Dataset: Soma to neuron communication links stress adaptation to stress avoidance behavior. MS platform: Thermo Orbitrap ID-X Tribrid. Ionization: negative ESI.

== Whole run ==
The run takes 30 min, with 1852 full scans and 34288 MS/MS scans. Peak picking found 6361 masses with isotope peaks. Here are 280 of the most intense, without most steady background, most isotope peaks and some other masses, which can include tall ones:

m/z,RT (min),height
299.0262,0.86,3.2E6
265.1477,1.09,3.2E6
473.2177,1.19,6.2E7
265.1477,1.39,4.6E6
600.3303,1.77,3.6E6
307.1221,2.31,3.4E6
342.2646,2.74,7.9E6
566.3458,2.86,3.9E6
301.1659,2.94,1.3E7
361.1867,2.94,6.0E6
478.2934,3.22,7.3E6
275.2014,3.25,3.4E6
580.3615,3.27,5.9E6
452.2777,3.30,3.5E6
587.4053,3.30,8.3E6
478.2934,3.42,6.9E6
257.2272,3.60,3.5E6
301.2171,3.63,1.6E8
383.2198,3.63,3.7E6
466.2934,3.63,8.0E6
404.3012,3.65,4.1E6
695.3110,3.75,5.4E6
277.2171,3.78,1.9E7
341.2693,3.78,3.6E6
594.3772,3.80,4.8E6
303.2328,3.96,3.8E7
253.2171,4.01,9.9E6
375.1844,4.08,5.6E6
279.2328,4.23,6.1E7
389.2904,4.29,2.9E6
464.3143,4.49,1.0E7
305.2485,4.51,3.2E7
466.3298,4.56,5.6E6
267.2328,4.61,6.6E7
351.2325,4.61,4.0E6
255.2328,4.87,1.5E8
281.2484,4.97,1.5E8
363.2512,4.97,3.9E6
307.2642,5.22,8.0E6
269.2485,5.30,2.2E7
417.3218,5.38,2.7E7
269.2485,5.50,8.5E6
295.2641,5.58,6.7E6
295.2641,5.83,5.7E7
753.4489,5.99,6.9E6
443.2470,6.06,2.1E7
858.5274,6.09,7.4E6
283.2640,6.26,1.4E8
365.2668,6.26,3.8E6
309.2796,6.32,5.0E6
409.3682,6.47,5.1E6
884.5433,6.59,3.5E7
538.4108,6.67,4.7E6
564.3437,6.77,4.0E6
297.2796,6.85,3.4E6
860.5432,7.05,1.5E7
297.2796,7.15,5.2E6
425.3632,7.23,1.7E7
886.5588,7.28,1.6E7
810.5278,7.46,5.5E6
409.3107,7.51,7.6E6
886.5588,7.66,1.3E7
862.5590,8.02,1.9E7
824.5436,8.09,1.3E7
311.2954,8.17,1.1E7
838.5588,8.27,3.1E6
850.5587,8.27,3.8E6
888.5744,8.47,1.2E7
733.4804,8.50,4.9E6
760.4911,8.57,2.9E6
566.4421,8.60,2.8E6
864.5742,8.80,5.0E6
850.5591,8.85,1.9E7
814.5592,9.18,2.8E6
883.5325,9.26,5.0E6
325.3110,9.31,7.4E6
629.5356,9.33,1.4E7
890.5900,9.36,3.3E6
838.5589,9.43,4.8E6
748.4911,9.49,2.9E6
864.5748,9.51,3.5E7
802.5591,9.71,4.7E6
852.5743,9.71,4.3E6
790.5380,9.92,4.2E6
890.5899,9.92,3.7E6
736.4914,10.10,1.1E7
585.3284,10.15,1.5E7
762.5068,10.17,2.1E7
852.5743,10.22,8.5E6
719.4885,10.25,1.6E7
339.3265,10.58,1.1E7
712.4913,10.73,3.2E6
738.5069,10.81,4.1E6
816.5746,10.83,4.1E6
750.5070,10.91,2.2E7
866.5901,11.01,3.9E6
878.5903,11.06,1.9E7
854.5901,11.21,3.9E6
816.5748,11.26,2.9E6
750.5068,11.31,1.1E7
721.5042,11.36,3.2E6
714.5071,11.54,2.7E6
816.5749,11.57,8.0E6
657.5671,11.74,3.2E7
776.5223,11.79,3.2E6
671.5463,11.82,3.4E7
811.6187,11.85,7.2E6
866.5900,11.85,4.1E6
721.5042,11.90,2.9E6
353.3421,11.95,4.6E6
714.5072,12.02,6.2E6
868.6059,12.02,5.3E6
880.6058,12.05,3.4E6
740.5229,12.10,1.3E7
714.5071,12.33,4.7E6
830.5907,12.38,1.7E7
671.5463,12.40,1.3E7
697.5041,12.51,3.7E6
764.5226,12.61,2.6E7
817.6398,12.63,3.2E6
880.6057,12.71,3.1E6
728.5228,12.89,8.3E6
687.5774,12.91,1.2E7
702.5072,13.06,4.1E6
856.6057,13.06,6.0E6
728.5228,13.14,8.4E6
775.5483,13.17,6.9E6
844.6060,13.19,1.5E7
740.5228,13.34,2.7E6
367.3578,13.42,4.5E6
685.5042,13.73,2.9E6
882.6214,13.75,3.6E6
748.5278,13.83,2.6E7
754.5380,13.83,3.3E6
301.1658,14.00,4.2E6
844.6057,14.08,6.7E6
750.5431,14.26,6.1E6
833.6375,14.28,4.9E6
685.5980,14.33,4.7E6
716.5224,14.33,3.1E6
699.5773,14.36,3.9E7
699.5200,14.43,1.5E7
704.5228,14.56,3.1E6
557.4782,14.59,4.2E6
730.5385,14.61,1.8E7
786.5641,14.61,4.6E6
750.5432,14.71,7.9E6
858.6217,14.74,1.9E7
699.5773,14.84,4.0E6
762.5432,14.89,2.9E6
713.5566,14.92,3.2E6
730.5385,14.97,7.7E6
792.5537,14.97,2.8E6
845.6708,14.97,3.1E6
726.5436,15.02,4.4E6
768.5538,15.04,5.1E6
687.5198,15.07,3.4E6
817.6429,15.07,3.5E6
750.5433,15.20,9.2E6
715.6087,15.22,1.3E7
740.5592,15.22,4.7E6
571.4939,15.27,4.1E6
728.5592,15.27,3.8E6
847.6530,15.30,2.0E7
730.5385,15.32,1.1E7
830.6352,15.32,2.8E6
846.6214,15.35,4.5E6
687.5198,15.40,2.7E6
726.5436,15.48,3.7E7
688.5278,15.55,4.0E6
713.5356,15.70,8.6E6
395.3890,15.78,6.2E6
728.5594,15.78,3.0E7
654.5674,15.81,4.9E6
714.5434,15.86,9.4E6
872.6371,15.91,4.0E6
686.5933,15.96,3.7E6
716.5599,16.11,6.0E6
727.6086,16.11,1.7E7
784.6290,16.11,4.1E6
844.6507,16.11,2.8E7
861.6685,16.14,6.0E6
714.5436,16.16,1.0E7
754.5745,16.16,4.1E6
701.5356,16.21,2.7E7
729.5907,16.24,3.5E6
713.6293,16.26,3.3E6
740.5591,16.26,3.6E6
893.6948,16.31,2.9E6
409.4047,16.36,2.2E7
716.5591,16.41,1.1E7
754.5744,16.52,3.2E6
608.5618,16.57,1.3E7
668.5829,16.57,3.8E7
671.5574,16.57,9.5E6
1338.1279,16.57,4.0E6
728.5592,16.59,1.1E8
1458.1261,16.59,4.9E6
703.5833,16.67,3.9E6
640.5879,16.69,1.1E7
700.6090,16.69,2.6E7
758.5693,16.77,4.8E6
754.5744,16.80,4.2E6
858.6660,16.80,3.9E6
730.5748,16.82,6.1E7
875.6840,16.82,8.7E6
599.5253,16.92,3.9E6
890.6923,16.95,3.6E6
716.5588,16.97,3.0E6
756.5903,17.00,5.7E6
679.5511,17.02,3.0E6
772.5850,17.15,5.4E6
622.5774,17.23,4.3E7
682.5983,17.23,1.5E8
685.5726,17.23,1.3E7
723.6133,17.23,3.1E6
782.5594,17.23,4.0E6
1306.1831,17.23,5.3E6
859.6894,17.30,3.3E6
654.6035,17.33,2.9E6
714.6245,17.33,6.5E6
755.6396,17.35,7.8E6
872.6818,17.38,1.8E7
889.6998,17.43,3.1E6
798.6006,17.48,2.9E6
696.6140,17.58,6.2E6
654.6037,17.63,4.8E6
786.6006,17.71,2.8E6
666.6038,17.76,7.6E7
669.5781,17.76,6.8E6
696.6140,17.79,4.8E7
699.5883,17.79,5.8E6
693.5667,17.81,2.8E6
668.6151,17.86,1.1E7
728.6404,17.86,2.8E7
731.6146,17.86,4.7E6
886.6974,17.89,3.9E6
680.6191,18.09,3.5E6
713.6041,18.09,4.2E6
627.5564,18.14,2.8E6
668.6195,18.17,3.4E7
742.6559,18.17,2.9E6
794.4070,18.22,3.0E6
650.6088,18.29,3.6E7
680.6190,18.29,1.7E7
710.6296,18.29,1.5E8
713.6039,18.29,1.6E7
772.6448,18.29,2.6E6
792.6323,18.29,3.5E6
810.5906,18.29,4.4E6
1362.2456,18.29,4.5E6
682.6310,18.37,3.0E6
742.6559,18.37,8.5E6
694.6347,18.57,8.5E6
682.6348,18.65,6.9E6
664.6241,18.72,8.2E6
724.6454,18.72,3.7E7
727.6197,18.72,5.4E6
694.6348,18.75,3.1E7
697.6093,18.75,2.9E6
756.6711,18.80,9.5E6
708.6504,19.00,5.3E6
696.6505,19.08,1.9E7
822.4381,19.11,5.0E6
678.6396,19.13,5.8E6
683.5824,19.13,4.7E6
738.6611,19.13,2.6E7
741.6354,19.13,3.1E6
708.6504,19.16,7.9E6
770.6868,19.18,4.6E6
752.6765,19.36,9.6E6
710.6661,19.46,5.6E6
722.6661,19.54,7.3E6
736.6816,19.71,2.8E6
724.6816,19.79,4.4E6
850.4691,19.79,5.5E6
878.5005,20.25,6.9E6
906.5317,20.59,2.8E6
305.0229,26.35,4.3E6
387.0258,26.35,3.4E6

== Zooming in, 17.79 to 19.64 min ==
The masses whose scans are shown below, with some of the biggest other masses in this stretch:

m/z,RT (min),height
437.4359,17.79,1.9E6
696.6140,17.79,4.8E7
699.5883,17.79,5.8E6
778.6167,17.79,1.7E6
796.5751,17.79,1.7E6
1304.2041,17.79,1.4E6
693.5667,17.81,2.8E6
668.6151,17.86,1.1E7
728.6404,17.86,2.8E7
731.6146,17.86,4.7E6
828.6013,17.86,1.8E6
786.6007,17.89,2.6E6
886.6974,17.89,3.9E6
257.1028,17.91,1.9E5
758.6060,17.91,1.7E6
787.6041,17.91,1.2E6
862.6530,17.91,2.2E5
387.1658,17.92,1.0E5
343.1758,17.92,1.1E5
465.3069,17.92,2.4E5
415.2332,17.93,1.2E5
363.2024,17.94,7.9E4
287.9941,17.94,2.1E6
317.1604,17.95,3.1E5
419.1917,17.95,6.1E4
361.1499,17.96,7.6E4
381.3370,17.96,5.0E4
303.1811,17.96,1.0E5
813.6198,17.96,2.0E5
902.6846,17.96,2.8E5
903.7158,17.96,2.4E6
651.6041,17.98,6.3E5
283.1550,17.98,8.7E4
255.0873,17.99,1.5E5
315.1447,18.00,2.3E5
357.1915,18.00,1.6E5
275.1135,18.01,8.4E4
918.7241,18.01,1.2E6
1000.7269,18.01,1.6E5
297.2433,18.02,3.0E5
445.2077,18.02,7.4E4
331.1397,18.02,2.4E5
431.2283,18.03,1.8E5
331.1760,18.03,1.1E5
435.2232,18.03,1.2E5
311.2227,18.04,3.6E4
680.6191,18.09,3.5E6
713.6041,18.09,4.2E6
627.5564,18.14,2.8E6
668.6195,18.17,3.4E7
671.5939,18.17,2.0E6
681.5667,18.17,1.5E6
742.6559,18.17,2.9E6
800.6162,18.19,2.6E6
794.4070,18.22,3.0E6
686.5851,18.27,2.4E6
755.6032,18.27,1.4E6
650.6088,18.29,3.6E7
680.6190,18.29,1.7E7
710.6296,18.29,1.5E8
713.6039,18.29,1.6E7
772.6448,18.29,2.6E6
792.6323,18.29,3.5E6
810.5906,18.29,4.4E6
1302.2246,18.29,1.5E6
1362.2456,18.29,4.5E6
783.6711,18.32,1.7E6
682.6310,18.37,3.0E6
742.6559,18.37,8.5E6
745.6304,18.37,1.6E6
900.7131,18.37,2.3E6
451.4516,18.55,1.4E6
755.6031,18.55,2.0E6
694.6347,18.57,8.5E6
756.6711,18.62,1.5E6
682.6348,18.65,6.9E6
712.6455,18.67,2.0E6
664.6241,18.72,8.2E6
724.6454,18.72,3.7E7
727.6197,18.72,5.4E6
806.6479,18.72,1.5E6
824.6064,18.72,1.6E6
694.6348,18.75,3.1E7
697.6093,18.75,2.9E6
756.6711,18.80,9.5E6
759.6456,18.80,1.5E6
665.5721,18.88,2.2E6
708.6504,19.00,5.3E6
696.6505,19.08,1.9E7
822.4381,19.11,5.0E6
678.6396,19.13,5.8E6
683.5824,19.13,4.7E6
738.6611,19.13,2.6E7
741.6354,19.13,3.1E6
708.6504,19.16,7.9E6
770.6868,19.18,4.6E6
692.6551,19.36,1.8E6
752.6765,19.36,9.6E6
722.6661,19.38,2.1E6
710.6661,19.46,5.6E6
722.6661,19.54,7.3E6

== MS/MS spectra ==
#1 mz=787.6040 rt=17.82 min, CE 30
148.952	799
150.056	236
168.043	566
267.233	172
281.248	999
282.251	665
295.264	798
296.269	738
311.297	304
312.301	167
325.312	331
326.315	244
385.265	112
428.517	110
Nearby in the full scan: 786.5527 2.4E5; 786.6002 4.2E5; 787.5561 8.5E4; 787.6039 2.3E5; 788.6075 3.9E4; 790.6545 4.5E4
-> [M-H]- of PE 39:1, C44H86NO8P. What was isolated is the M+1 isotope of that ion.

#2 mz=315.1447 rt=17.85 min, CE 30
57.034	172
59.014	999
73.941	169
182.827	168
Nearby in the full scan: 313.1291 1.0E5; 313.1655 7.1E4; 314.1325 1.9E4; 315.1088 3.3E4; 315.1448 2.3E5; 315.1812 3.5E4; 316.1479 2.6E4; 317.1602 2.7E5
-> Best ion formula, uncertain: C15H23O7-.
Peak formulas, by exact mass:
- 59.014 C2H3O2-
- 57.034 C3H5O-

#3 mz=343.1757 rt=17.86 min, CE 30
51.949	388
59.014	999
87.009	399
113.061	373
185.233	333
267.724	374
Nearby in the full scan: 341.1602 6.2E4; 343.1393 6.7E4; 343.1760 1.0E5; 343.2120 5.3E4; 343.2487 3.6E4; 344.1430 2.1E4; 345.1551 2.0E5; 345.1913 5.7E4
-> Best ion formula, uncertain: C17H27O7-. The spectrum may be mixed.
Peak formulas, by exact mass:
- 113.061 C6H9O2-
- 87.009 C3H3O3-
- 59.014 C2H3O2-

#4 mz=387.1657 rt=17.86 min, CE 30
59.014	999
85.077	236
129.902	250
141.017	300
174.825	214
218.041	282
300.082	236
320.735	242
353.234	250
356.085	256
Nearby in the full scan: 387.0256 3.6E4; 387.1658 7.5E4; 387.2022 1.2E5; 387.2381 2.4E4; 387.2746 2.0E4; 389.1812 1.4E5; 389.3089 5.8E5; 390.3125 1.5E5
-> Best ion formula, uncertain: C18H27O9-. A better scan would help confirm this. Some main peaks are unassigned, so the spectrum may be mixed. The spectrum may be mixed.

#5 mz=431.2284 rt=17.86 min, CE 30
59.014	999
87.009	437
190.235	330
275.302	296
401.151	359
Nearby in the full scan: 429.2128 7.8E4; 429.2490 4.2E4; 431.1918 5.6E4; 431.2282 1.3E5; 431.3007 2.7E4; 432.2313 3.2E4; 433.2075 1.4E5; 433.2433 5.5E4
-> The ion is C21H35O9-. A better scan would help confirm this.
Peak formulas, by exact mass:
- 87.009 C3H3O3-
- 59.014 C2H3O2-

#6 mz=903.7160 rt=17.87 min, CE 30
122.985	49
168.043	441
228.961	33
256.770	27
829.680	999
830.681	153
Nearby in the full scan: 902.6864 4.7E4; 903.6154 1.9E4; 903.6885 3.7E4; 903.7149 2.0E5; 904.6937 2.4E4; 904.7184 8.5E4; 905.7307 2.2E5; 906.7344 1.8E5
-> Tentatively the lipid SM 43:1;O3 (C48H97N2O7P, [M+CH3COO]-).
Peak formulas, by exact mass:
- 829.680 C47H94N2O7P- (C3H6O2 lost)
- 168.043 C4H11NO4P-
- 122.985 C2H4O4P-

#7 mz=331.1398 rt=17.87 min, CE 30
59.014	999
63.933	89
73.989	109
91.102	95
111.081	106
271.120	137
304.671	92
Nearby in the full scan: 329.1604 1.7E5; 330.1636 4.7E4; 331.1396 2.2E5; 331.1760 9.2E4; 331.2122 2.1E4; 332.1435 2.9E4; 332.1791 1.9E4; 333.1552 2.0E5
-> Best ion formula, uncertain: C15H23O8-.
Peak formulas, by exact mass:
- 111.081 C7H11O-
- 59.014 C2H3O2-

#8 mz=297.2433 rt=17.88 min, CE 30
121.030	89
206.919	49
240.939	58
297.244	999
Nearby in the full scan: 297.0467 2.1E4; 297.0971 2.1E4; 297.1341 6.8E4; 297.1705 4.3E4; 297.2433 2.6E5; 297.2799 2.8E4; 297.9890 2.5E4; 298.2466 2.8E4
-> The ion is C18H33O3-. A better scan would help confirm this.

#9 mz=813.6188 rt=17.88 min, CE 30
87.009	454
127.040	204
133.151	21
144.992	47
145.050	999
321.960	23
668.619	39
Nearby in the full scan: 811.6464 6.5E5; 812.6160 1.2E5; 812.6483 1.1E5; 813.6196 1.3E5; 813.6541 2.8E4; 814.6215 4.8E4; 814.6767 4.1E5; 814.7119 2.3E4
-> Best ion formula, uncertain: C46H87NO8P-.

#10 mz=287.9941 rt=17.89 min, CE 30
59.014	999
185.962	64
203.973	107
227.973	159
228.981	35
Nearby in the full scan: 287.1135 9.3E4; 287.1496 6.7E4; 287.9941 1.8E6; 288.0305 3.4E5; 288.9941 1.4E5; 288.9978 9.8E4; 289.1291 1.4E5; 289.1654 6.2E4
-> Neutral losses: C2H4O2 to 227.973. Candidate ion formulas, none certain: C8H8N3O5P2-, score 0.69; C6H11NO8PS-, score 0.19. Top candidate: [M-H]- of C8H9N3O5P2. Under C8H8N3O5P2-: assigned ions: 227.973 C6H4N3O3P2-, 203.973 C4H4N3O3P2-, 59.014 C2H3O2-. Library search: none.

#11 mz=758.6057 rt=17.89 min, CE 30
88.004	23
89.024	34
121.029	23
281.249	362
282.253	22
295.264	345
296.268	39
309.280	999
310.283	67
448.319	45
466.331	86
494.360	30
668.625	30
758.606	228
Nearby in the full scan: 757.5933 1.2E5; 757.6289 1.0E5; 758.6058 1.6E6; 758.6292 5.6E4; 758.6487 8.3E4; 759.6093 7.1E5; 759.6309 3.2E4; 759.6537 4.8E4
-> The ion is C43H85NO7P-.
Peak formulas, by exact mass:
- 758.606 C43H85NO7P- (precursor)
- 466.331 C23H49NO6P-
- 448.319 C23H47NO5P-
- 309.280 C20H37O2-
- 295.264 C19H35O2-
- 281.249 C18H33O2-

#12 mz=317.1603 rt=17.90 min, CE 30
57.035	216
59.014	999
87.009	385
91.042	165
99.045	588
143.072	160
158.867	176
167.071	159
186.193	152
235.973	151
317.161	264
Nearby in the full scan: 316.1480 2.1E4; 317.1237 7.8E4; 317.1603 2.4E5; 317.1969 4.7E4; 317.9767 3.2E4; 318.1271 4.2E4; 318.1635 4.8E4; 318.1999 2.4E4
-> Best ion formula, uncertain: C15H25O7-.
Peak formulas, by exact mass:
- 317.161 C15H25O7- (precursor)
- 167.071 C9H11O3- (C6H14O4 lost)
- 99.045 C5H7O2-
- 87.009 C3H3O3-
- 59.014 C2H3O2-
- 57.035 C3H5O-

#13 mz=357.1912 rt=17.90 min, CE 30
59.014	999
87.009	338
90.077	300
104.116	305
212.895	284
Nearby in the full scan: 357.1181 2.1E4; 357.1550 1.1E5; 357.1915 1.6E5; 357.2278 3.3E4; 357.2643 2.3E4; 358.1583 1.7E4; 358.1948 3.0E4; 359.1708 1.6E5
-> The ion is C18H29O7-.
Peak formulas, by exact mass:
- 87.009 C3H3O3-
- 59.014 C2H3O2-

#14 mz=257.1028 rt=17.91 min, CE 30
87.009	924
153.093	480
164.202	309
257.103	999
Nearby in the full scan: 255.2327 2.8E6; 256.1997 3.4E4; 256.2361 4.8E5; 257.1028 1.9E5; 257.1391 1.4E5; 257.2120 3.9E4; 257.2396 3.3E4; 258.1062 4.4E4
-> The ion is C12H17O6-.
Peak formulas, by exact mass:
- 257.103 C12H17O6- (precursor)
- 153.093 C9H13O2- (C3H4O4 lost)
- 87.009 C3H3O3- (C9H14O3 lost)

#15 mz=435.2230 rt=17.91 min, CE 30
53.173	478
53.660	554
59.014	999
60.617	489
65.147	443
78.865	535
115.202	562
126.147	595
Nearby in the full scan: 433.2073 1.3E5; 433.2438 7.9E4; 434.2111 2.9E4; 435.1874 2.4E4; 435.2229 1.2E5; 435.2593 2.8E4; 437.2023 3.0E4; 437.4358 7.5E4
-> Best ion formula, uncertain: C20H35O10-. A better scan would help confirm this. Some main peaks are unassigned, so the spectrum may be mixed.

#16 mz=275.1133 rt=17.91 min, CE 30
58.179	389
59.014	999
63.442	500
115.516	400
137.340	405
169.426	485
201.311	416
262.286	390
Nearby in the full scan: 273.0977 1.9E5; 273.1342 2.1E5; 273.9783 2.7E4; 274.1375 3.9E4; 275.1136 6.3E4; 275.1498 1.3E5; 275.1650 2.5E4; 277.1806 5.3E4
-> Best ion formula, uncertain: C12H19O7-. A better scan would help confirm this. Some main peaks are unassigned, so the spectrum may be mixed. The spectrum may be mixed.

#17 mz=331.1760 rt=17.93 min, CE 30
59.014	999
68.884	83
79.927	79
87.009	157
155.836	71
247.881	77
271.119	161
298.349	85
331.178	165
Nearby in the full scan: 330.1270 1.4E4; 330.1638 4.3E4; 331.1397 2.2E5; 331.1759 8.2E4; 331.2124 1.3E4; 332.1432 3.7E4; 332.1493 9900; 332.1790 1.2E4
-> The ion is C16H27O7-.
Peak formulas, by exact mass:
- 331.178 C16H27O7- (precursor)
- 271.119 C13H19O6- (C3H8O lost)
- 87.009 C3H3O3-
- 59.014 C2H3O2-

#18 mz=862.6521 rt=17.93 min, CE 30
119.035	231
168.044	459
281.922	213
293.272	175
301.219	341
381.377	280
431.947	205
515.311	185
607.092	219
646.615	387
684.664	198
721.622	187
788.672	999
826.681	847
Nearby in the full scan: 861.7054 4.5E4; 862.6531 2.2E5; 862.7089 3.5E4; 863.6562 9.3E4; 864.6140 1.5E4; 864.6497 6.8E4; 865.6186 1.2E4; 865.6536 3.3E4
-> The ion is C47H93NO10P-. A better scan would help confirm this.

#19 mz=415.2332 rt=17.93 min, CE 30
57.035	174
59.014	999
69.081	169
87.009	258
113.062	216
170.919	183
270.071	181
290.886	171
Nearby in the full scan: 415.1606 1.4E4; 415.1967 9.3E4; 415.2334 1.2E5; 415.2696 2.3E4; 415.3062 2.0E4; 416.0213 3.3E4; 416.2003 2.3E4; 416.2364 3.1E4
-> Best ion formula, uncertain: C21H35O8-. The spectrum may be mixed.
Peak formulas, by exact mass:
- 113.062 C6H9O2-
- 87.009 C3H3O3-
- 59.014 C2H3O2-
- 57.035 C3H5O-

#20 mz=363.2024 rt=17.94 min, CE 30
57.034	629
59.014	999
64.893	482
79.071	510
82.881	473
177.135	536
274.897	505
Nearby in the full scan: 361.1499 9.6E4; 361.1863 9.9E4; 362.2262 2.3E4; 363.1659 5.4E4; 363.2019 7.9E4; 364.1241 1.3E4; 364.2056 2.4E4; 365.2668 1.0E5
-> Best ion formula, uncertain: C17H31O8-. A better scan would help confirm this. Some main peaks are unassigned, so the spectrum may be mixed.

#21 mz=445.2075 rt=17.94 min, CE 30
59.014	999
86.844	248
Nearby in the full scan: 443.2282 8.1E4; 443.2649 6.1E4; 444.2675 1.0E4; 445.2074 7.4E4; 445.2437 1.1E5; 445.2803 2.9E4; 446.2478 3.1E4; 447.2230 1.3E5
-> Best ion formula, uncertain: C21H33O10-. A better scan would help confirm this. The spectrum may be mixed.
Peak formulas, by exact mass:
- 59.014 C2H3O2-

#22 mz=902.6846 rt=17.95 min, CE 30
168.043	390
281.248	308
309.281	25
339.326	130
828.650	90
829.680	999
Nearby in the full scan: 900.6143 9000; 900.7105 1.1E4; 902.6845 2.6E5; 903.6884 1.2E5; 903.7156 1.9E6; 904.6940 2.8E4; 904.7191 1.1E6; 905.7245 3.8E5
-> The fragments point to phosphatidylcholine: PC 18:1_22:0, C48H94NO8P, [M+CH3COO]-. Double-bond positions are not determined.
Peak formulas, by exact mass:
- 828.650 C47H91NO8P- (C3H6O2 lost)
- 339.326 C22H43O2-
- 281.248 C18H33O2-
- 168.043 C4H11NO4P-

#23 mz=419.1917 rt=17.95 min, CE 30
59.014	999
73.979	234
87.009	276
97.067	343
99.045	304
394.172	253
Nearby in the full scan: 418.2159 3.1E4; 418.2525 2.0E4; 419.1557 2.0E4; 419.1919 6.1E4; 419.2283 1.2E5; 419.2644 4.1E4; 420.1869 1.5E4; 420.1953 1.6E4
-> Best ion formula, uncertain: C19H31O10-. The spectrum may be mixed.
Peak formulas, by exact mass:
- 99.045 C5H7O2-
- 97.067 C6H9O-
- 87.009 C3H3O3-
- 59.014 C2H3O2-

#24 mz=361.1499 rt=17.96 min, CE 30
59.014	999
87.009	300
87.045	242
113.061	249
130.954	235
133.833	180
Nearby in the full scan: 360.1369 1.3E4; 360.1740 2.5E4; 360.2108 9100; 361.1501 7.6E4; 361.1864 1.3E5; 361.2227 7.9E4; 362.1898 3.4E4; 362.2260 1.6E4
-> Best ion formula, uncertain: C16H25O9-. The spectrum may be mixed.
Peak formulas, by exact mass:
- 113.061 C6H9O2-
- 87.045 C4H7O2-
- 87.009 C3H3O3-
- 59.014 C2H3O2-

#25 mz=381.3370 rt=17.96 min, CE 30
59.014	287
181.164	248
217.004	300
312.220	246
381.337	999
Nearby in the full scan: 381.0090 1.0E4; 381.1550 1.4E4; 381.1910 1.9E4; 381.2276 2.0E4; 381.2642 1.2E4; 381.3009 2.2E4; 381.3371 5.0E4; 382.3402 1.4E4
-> Best ion formula, uncertain: C24H45O3-. A better scan would help confirm this. The spectrum may be mixed.

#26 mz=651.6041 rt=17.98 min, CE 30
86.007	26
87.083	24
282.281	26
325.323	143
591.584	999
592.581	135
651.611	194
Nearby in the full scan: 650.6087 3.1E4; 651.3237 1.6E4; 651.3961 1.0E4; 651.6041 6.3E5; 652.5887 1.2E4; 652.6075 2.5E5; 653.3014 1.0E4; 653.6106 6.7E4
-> C40H79N2O4-; most likely C38H76N2O2 as [M+CH3COO]-. No structure assigned.
Possible structures for C38H76N2O2 [M+CH3COO]- (probability):
- CCCCCCCCCCCCCCCCCC(=O)NCCNC(=O)CCCCCCCCCCCCCCCCC, p=31%
- other, p=69%
Peak formulas, by exact mass:
- 651.611 C40H79N2O4- (precursor)
- 591.584 C38H75N2O2- (C2H4O2 lost)
- 325.323 C20H41N2O-

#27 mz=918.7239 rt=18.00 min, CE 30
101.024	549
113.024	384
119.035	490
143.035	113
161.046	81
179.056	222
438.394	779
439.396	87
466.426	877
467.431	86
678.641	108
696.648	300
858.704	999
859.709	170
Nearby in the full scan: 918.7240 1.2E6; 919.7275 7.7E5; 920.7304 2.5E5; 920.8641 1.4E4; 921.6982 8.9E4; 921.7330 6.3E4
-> C51H100NO12-; most likely C49H97NO10 as [M+CH3COO]-. No structure assigned.
Peak formulas, by exact mass:
- 858.704 C49H96NO10- (C2H4O2 lost)
- 678.641 C43H84NO4-
- 466.426 C29H56NO3-
- 438.394 C27H52NO3-
- 179.056 C6H11O6-
- 161.046 C6H9O5-
- 143.035 C6H7O4-
- 119.035 C4H7O4-
- 113.024 C5H5O3-
- 101.024 C4H5O3-

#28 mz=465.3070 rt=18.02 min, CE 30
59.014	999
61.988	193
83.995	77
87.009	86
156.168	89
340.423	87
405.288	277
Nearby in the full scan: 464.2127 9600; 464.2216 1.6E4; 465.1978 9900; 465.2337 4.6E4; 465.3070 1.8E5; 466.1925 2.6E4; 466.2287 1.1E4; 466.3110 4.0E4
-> Candidate ion formulas, none certain: C24H41N4O5-, score 0.55. Under C24H41N4O5-: peaks explained: 405.288 C22H37N4O3-, 87.009 C3H3O3-, 59.014 C2H3O2-. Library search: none.

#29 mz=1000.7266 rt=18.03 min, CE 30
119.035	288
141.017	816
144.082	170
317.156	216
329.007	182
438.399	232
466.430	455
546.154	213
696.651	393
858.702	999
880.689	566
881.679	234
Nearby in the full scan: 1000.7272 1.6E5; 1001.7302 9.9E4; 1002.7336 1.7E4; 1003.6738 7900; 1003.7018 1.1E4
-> No confident formula. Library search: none.

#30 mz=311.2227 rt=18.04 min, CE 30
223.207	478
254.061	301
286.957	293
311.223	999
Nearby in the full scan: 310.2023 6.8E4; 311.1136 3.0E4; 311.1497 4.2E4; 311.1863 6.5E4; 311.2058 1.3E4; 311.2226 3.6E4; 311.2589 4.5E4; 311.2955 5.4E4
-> The ion is C18H31O4-. A better scan would help confirm this. The spectrum may be mixed.

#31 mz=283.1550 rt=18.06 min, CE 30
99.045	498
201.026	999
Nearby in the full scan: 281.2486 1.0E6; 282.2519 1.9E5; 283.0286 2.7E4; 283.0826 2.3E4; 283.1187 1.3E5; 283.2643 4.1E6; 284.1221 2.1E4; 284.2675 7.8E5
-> The ion is C15H23O5-. A better scan would help confirm this. The spectrum may be mixed.

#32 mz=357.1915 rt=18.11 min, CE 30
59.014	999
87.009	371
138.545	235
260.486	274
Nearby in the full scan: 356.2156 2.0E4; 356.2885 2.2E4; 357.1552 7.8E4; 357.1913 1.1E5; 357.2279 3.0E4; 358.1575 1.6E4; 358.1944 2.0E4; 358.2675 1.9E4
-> The ion is C18H29O7-.
Peak formulas, by exact mass:
- 87.009 C3H3O3-
- 59.014 C2H3O2-

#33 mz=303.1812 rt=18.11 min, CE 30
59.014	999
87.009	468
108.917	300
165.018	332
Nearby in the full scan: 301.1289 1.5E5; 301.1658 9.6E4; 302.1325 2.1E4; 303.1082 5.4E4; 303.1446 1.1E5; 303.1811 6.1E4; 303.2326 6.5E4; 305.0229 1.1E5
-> Best ion formula, uncertain: C15H27O6-. The spectrum may be mixed.
Peak formulas, by exact mass:
- 87.009 C3H3O3-
- 59.014 C2H3O2-

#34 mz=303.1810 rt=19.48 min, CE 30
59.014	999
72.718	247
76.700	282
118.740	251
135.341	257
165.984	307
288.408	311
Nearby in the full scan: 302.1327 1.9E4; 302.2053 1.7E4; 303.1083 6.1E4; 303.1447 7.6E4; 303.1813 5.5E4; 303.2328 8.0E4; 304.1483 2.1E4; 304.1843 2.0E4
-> The ion is C15H27O6-. A better scan would help confirm this. The spectrum may be mixed.

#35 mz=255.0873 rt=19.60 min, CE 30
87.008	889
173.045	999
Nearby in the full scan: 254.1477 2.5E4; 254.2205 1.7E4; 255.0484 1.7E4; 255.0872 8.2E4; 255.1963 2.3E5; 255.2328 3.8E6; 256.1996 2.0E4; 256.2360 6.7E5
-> The ion is C12H15O6-.
Peak formulas, by exact mass:
- 173.045 C7H9O5- (C5H6O lost)
- 87.008 C3H3O3- (C9H12O3 lost)

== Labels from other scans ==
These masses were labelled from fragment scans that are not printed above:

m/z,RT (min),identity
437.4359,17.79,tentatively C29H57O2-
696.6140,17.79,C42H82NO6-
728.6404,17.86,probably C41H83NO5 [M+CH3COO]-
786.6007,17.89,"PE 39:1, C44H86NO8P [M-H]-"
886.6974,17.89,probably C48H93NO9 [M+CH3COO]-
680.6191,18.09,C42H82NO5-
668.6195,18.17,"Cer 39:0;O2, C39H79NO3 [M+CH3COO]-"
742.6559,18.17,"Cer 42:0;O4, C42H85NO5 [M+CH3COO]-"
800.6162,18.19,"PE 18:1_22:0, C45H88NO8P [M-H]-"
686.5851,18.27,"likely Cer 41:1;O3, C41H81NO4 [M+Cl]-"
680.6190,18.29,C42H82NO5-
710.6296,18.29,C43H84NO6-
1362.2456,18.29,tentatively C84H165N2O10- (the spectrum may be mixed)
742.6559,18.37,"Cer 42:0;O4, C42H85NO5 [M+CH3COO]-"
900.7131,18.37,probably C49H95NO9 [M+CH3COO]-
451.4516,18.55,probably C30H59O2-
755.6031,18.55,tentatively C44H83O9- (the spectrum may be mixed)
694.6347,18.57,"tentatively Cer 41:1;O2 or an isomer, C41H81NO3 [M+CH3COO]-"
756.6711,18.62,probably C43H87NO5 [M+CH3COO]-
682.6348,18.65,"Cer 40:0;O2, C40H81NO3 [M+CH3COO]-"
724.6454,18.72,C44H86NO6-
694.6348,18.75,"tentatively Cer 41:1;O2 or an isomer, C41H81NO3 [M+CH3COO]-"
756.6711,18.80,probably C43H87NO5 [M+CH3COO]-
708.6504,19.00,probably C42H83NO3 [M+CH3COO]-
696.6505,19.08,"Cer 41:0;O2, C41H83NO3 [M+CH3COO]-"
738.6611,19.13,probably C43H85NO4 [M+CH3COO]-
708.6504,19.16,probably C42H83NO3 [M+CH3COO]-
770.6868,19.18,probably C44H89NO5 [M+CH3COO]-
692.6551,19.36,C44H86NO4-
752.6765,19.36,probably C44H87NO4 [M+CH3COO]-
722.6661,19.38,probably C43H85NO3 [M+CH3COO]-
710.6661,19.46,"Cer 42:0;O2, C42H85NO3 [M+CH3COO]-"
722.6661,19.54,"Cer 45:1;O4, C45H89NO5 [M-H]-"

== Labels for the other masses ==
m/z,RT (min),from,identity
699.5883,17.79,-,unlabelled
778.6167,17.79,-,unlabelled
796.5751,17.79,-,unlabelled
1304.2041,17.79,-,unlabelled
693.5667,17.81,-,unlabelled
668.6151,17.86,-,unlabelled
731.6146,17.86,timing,probably [M+NO3]- of the molecule that gives 728.6404 (C41H83NO5)
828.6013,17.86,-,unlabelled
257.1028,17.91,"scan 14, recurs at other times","C12H17O6- (perhaps background, or a peak's tail)"
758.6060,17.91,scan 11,C43H85NO7P-
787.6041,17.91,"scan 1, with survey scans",probably an isotope peak of 786.6007
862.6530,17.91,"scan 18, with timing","probably C47H93NO10P-, though it may just be [M+Cl]- of the molecule that gives 886.6974 (C48H93NO9)"
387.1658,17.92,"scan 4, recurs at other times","tentatively C18H27O9- (the spectrum may be mixed) (perhaps background, or a peak's tail)"
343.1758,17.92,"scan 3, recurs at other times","tentatively C17H27O7- (the spectrum may be mixed) (perhaps background, or a peak's tail)"
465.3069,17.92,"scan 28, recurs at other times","unlabelled (perhaps background, or a peak's tail)"
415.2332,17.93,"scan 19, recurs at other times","tentatively C21H35O8- (the spectrum may be mixed) (perhaps background, or a peak's tail)"
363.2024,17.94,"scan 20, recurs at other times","tentatively C17H31O8- (the spectrum may be mixed) (perhaps background, or a peak's tail)"
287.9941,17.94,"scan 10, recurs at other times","unlabelled (perhaps background, or a peak's tail)"
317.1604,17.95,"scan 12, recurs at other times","tentatively C15H25O7- (perhaps background, or a peak's tail)"
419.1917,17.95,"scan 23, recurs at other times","tentatively C19H31O10- (the spectrum may be mixed) (perhaps background, or a peak's tail)"
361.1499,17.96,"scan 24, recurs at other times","tentatively C16H25O9- (the spectrum may be mixed) (perhaps background, or a peak's tail)"
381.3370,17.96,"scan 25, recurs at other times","tentatively C24H45O3- (the spectrum may be mixed) (perhaps background, or a peak's tail)"
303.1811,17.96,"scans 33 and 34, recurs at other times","tentatively C15H27O6- (the spectrum may be mixed) (perhaps background, or a peak's tail)"
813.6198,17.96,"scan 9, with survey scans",probably an isotope peak of 812.6165
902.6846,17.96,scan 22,"PC 18:1_22:0, C48H94NO8P [M+CH3COO]-"
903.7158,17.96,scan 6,"tentatively SM 43:1;O3, C48H97N2O7P [M+CH3COO]-"
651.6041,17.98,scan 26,probably C38H76N2O2 [M+CH3COO]-
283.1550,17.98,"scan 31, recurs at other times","probably C15H23O5- (the spectrum may be mixed) (perhaps background, or a peak's tail)"
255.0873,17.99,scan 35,C12H15O6-
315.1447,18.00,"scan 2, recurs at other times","tentatively C15H23O7- (perhaps background, or a peak's tail)"
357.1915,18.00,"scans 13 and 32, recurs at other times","C18H29O7- (perhaps background, or a peak's tail)"
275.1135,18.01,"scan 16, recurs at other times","tentatively C12H19O7- (the spectrum may be mixed) (perhaps background, or a peak's tail)"
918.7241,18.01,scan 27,probably C49H97NO10 [M+CH3COO]-
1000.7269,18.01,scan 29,unlabelled
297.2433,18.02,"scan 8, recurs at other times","probably C18H33O3- (perhaps background, or a peak's tail)"
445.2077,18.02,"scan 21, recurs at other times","tentatively C21H33O10- (the spectrum may be mixed) (perhaps background, or a peak's tail)"
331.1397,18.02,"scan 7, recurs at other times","tentatively C15H23O8- (perhaps background, or a peak's tail)"
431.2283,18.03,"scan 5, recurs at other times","probably C21H35O9- (perhaps background, or a peak's tail)"
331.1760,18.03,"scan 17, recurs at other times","C16H27O7- (perhaps background, or a peak's tail)"
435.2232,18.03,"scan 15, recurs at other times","tentatively C20H35O10- (the spectrum may be mixed) (perhaps background, or a peak's tail)"
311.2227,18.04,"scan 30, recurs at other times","probably C18H31O4- (the spectrum may be mixed) (perhaps background, or a peak's tail)"
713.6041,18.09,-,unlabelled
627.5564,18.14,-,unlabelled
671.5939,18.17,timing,probably [M+NO3]- of the molecule that gives 668.6195 (Cer 39:0;O2)
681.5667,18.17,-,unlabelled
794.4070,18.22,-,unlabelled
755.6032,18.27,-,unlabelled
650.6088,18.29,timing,probably [M-H]- of the molecule that gives 686.5851 (likely Cer 41:1;O3)
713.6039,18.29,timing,probably [M+NO3]- of the molecule that gives 686.5851 (likely Cer 41:1;O3)
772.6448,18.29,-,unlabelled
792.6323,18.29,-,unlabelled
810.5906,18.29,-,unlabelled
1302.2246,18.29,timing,probably [2M-H]- of the molecule that gives 686.5851 (likely Cer 41:1;O3)
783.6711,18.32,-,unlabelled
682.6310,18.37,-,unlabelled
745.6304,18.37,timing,probably [M+NO3]- of the molecule that gives 742.6559 (Cer 42:0;O4)
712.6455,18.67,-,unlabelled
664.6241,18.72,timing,probably [M-H]- of the molecule that gives 724.6454 (C42H83NO4)
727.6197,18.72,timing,probably [M+NO3]- of the molecule that gives 724.6454 (C42H83NO4)
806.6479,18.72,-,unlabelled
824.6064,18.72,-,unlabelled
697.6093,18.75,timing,probably [M+NO3]- of the molecule that gives 694.6348 (tentatively Cer 41:1;O2 or an isomer)
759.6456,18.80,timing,probably [M+NO3]- of the molecule that gives 756.6711 (C43H87NO5)
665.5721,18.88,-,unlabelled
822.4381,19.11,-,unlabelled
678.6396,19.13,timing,probably [M-H]- of the molecule that gives 738.6611 (C43H85NO4)
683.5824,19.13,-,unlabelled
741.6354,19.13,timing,probably [M+NO3]- of the molecule that gives 738.6611 (C43H85NO4)

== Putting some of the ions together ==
- At 17.86 min, 2 masses probably come from one molecule, C41H83NO5: 728.6404 [M+CH3COO]- and 731.6146 [M+NO3]-.
- At 18.17 min, 2 masses probably come from one molecule, Cer 39:0;O2 (C39H79NO3): 668.6195 [M+CH3COO]- and 671.5939 [M+NO3]-.
- At 18.27 min, 4 masses probably come from one molecule, likely Cer 41:1;O3 (C41H81NO4): 686.5851 [M+Cl]-, 650.6088 [M-H]-, 713.6039 [M+NO3]- and 1302.2246 [2M-H]-.
- At 18.37 min, 2 masses probably come from one molecule, Cer 42:0;O4 (C42H85NO5): 742.6559 [M+CH3COO]- and 745.6304 [M+NO3]-.
- At 18.72 min, 3 masses probably come from one molecule, C42H83NO4: 724.6454 [M+CH3COO]-, 664.6241 [M-H]- and 727.6197 [M+NO3]-.
- At 18.75 min, 2 masses probably come from one molecule, tentatively Cer 41:1;O2 or an isomer (C41H81NO3): 694.6348 [M+CH3COO]- and 697.6093 [M+NO3]-.
- At 18.80 min, 2 masses probably come from one molecule, C43H87NO5: 756.6711 [M+CH3COO]- and 759.6456 [M+NO3]-.
- At 19.13 min, 3 masses probably come from one molecule, C43H85NO4: 738.6611 [M+CH3COO]-, 678.6396 [M-H]- and 741.6354 [M+NO3]-.